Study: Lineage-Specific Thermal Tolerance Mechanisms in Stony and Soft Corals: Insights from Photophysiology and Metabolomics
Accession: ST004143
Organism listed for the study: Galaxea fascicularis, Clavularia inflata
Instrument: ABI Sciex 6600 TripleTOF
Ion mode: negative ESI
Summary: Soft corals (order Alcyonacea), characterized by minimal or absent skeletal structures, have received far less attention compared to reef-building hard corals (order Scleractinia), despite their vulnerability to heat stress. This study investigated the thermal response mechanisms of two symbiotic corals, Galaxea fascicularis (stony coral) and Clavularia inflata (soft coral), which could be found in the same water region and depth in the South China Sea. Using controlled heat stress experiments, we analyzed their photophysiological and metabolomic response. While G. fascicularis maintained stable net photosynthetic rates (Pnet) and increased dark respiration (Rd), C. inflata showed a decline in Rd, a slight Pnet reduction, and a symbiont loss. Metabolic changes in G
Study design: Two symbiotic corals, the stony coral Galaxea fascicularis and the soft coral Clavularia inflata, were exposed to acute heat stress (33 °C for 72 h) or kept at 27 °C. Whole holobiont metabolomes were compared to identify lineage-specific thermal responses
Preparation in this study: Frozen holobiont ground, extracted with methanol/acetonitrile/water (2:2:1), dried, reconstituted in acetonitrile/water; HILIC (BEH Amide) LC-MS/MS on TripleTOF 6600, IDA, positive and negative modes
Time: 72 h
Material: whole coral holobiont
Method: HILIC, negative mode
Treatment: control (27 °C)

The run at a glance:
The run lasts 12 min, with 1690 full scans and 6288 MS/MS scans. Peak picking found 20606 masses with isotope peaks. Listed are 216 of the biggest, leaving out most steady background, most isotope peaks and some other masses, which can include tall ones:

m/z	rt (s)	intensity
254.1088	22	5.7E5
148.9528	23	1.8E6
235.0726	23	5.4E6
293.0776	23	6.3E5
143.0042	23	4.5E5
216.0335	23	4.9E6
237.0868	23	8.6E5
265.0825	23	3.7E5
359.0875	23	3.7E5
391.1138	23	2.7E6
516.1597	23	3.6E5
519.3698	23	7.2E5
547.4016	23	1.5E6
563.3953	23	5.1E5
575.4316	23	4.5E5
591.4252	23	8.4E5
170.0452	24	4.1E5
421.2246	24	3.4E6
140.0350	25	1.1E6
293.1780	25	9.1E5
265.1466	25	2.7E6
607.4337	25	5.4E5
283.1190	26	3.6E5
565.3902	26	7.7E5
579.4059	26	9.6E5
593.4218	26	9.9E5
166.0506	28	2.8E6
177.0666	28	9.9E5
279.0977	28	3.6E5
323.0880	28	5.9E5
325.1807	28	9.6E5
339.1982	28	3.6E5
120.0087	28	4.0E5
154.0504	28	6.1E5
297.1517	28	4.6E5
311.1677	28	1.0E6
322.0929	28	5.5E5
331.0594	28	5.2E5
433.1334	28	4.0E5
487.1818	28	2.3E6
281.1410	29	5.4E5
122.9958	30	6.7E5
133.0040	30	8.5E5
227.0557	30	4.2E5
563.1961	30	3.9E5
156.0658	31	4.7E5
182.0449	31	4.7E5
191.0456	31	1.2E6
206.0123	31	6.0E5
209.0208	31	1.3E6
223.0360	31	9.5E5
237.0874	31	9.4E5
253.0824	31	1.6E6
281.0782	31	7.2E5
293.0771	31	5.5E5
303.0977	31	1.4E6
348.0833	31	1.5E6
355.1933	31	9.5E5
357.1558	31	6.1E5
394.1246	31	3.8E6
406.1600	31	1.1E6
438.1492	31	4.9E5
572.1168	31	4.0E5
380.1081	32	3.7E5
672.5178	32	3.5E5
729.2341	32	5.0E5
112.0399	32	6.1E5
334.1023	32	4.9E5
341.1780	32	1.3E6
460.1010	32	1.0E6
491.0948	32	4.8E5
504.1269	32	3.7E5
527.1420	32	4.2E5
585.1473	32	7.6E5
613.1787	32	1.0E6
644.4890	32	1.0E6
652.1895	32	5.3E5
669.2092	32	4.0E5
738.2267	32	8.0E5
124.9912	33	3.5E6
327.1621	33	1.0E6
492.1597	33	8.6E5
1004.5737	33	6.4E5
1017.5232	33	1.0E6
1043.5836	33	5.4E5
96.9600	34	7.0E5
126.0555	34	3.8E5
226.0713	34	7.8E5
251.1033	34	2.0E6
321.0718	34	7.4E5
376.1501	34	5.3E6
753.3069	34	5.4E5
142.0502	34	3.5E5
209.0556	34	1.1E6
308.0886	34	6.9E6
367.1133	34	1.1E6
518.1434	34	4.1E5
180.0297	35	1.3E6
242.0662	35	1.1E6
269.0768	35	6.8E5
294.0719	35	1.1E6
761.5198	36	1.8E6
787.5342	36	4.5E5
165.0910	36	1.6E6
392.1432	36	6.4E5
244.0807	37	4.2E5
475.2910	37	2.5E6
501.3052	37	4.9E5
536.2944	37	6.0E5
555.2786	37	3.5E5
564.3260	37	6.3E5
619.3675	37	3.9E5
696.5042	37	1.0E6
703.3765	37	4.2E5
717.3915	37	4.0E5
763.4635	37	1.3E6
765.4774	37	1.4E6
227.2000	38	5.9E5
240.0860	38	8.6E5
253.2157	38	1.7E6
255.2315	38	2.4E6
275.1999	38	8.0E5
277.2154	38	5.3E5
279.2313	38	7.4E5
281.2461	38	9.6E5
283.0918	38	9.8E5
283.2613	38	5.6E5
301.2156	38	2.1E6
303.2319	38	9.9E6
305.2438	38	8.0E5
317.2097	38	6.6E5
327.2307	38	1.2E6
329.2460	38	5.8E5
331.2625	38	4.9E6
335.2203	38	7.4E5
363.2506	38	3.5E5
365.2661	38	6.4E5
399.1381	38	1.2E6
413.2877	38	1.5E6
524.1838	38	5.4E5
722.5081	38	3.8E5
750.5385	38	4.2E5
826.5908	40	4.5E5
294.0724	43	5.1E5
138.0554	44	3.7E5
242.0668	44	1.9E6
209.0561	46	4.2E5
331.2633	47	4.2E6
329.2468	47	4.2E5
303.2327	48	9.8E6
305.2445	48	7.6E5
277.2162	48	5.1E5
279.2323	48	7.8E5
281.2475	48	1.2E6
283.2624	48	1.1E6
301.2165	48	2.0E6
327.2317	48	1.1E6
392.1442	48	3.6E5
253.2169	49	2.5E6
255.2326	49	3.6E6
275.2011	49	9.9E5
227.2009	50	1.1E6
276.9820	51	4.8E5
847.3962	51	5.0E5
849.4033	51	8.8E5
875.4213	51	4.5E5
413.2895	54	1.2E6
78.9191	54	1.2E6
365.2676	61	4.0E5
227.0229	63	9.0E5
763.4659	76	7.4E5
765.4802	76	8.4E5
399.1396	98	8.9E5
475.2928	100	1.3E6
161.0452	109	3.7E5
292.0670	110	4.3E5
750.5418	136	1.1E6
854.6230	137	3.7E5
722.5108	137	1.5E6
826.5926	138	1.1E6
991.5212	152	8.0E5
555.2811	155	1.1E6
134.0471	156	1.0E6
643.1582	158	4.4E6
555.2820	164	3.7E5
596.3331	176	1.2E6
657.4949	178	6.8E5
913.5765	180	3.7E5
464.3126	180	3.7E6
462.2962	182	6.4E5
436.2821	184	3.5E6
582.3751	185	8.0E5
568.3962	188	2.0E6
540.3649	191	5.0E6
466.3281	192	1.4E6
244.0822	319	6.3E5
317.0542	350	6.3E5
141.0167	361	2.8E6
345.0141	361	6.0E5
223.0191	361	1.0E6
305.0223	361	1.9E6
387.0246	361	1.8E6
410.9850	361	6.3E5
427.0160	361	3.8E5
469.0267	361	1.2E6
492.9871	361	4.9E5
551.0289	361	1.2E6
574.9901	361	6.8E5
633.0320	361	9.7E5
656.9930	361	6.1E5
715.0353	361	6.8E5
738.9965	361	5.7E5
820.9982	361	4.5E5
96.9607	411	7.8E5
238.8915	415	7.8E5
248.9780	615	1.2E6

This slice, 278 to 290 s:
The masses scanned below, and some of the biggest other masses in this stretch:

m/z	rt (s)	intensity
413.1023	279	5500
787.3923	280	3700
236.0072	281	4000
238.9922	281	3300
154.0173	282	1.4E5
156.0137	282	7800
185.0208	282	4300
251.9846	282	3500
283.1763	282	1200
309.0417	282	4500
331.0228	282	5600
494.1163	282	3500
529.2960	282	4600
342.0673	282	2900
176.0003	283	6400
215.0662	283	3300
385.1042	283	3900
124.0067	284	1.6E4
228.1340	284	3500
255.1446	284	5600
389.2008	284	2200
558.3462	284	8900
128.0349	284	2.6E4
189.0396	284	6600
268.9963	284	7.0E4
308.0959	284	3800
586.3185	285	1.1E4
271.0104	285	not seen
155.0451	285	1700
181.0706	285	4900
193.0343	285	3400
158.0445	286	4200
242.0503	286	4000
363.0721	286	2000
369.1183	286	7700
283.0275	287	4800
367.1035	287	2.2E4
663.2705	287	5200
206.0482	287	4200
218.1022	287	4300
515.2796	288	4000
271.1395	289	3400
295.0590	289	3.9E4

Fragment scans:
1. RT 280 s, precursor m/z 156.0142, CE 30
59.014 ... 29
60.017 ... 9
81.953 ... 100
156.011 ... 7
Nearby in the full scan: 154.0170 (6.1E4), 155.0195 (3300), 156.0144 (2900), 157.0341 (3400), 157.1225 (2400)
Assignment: Tentative composition C3H8NO4S-. The selected precursor is its M+2 isotope peak.

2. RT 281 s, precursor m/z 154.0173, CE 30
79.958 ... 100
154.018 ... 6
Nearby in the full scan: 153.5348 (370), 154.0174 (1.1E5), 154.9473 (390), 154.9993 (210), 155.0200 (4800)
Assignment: Likely formula C3H9NO4S ([M-H]-, ion C3H8NO4S-).

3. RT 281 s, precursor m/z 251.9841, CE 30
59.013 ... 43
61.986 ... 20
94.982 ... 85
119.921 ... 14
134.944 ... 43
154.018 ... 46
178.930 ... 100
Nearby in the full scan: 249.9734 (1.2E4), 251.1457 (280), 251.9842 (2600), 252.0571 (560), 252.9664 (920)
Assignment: Tentative formulas, best first: C5H7N3O5PS- 0.16.

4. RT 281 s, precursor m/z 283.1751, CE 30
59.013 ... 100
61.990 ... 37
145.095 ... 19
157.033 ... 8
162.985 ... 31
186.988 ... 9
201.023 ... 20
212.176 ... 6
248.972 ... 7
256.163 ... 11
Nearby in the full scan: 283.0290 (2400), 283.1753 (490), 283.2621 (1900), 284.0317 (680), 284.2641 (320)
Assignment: Fragments with one fitting formula: 59.013 C2H3O2-. The spectrum may be mixed.

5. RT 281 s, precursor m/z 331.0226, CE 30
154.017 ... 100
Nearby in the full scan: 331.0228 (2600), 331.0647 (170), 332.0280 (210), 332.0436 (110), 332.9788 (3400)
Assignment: Comes out with scan 2, and the two masses fit one molecule, C3H9NO4S, as [M-H]- there and [2M+Na-2H]- here. From this scan alone: Tentative formulas, best first: C11H11N2O8S- 0.69; C15H11N2O3S2- 0.11. Top candidate: [M-H]- of C11H12N2O8S.

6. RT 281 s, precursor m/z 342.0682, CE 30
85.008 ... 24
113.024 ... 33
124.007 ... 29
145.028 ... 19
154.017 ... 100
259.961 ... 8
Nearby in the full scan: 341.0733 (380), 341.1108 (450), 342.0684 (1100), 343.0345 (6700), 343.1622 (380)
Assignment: Tentative formulas, best first: C9H17N3O9P- 0.21.

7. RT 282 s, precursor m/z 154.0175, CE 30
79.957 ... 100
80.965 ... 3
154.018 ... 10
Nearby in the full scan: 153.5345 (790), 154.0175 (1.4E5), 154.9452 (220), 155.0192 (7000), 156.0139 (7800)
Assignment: Likely formula C3H9NO4S ([M-H]-, ion C3H8NO4S-).

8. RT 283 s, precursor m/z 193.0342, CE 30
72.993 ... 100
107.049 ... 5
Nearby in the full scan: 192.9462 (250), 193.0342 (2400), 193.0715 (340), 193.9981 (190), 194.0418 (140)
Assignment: Composition C6H9O7-; not identified further.
Peaks:
m/z 72.993 C2HO3-

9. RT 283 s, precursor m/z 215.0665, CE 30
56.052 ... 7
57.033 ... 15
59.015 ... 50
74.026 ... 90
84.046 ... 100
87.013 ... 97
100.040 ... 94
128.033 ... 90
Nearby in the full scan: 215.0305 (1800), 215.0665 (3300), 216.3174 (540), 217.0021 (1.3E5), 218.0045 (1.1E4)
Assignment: Tentative composition C8H11N2O5-.
Peaks:
m/z 56.052 C3H6N-
m/z 57.033 C3H5O-
m/z 59.015 C2H3O2-
m/z 74.026 C2H4NO2-
m/z 84.046 C4H6NO-
m/z 100.040 C4H6NO2-

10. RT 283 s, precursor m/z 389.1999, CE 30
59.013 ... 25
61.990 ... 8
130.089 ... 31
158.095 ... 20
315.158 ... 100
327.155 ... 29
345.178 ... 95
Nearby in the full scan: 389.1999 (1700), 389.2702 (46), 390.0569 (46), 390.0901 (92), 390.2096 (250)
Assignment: Fragments with one fitting formula: 130.089 C6H12NO2-, 59.013 C2H3O2-.

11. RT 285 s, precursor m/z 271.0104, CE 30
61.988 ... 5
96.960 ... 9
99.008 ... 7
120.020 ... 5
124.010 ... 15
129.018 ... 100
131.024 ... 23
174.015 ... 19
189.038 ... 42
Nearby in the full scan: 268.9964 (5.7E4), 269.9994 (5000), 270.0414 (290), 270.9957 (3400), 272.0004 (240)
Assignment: Tentative formulas, best first: C8H7N4O5S- 0.09.

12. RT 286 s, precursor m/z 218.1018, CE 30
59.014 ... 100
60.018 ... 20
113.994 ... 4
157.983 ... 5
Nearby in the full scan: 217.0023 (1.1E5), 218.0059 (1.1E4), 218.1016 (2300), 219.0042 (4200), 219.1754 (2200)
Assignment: Composition C9H16NO5-; not identified further.
Peaks:
m/z 59.014 C2H3O2-

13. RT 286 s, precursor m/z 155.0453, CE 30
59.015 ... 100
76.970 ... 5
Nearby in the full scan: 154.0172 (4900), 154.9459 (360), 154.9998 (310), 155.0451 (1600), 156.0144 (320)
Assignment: Composition C6H7N2O3-; not identified further. Another ion of the same compound would help confirm this.
Peaks:
m/z 59.015 C2H3O2-

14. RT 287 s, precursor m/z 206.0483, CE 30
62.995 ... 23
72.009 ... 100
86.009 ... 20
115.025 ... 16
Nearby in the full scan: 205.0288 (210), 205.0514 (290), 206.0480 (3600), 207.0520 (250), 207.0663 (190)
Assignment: Tentative composition C7H12NO4S-.
Peaks:
m/z 72.009 C2H2NO2-
m/z 86.009 C3H4NS-

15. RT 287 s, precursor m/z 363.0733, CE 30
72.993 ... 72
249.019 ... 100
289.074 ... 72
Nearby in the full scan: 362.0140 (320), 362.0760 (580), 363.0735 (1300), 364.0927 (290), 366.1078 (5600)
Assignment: Tentative composition C17H15O9-. This scan alone may not settle the call.
Peaks:
m/z 72.993 C2HO3-
m/z 289.074 C15H13O6-

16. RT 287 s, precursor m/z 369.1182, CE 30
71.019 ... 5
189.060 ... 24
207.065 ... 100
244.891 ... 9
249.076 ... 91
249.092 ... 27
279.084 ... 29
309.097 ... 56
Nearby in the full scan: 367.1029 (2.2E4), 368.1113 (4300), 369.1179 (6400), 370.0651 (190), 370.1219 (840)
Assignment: Composition C17H21O9-; not identified further.
Peaks:
m/z 207.065 C11H11O4-
m/z 249.076 C13H13O5-
m/z 279.084 C14H15O6-
m/z 309.097 C15H17O7-

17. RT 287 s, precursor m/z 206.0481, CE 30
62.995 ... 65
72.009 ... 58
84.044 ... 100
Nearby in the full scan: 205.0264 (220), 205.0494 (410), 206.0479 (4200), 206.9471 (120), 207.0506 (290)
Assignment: Tentative composition C7H12NO4S-.
Peaks:
m/z 72.009 C2H2NO2-
m/z 84.044 C4H6NO-
Possible structures for C7H13NO4S [M-H]- (probability):
methyl 2-acetamido-3-(hydroxymethylsulfanyl)propanoate, COC(=O)C(CSCO)NC(C)=O, p=11%
not listed, p=89%

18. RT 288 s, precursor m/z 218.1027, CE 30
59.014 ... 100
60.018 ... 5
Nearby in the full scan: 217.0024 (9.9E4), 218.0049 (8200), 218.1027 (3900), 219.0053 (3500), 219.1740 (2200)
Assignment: Composition C9H16NO5-; not identified further.
Peaks:
m/z 59.014 C2H3O2-

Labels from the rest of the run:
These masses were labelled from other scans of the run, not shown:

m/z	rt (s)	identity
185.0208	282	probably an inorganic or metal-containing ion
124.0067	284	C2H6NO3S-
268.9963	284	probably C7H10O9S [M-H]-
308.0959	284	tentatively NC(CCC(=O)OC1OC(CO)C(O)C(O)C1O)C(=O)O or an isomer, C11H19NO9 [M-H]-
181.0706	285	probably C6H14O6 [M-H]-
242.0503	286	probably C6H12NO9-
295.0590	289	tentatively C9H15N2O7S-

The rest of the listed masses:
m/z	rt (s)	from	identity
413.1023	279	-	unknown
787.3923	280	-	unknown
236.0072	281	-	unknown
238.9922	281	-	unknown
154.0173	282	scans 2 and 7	probably C3H9NO4S [M-H]-
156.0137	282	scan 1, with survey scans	probably an isotope peak of 154.0173
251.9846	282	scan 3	unknown
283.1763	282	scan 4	unknown
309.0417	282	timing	probably [2M-H]- of the molecule that gives 154.0173 (C3H9NO4S)
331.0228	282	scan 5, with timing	probably [2M+Na-2H]- of the molecule that gives 154.0173 (C3H9NO4S)
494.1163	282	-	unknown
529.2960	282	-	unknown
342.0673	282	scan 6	unknown
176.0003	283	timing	probably [M+Na-2H]- of the molecule that gives 154.0173 (C3H9NO4S)
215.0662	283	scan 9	tentatively C8H11N2O5-
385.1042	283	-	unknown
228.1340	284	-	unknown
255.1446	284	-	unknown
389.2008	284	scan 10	unknown
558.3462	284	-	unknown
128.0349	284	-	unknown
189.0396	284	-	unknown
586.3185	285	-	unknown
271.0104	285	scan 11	unknown
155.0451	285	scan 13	probably C6H7N2O3-
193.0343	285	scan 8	C6H9O7-
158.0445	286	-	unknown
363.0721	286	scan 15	tentatively C17H15O9-
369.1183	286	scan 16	C17H21O9-
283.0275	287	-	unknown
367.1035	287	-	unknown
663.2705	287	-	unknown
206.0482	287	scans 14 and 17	tentatively C7H12NO4S-
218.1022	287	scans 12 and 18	C9H16NO5-
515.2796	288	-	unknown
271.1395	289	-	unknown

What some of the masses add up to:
- At 282 s, 4 masses probably come from one molecule, C3H9NO4S: 154.0173 [M-H]-, 176.0003 [M+Na-2H]-, 309.0417 [2M-H]- and 331.0228 [2M+Na-2H]-.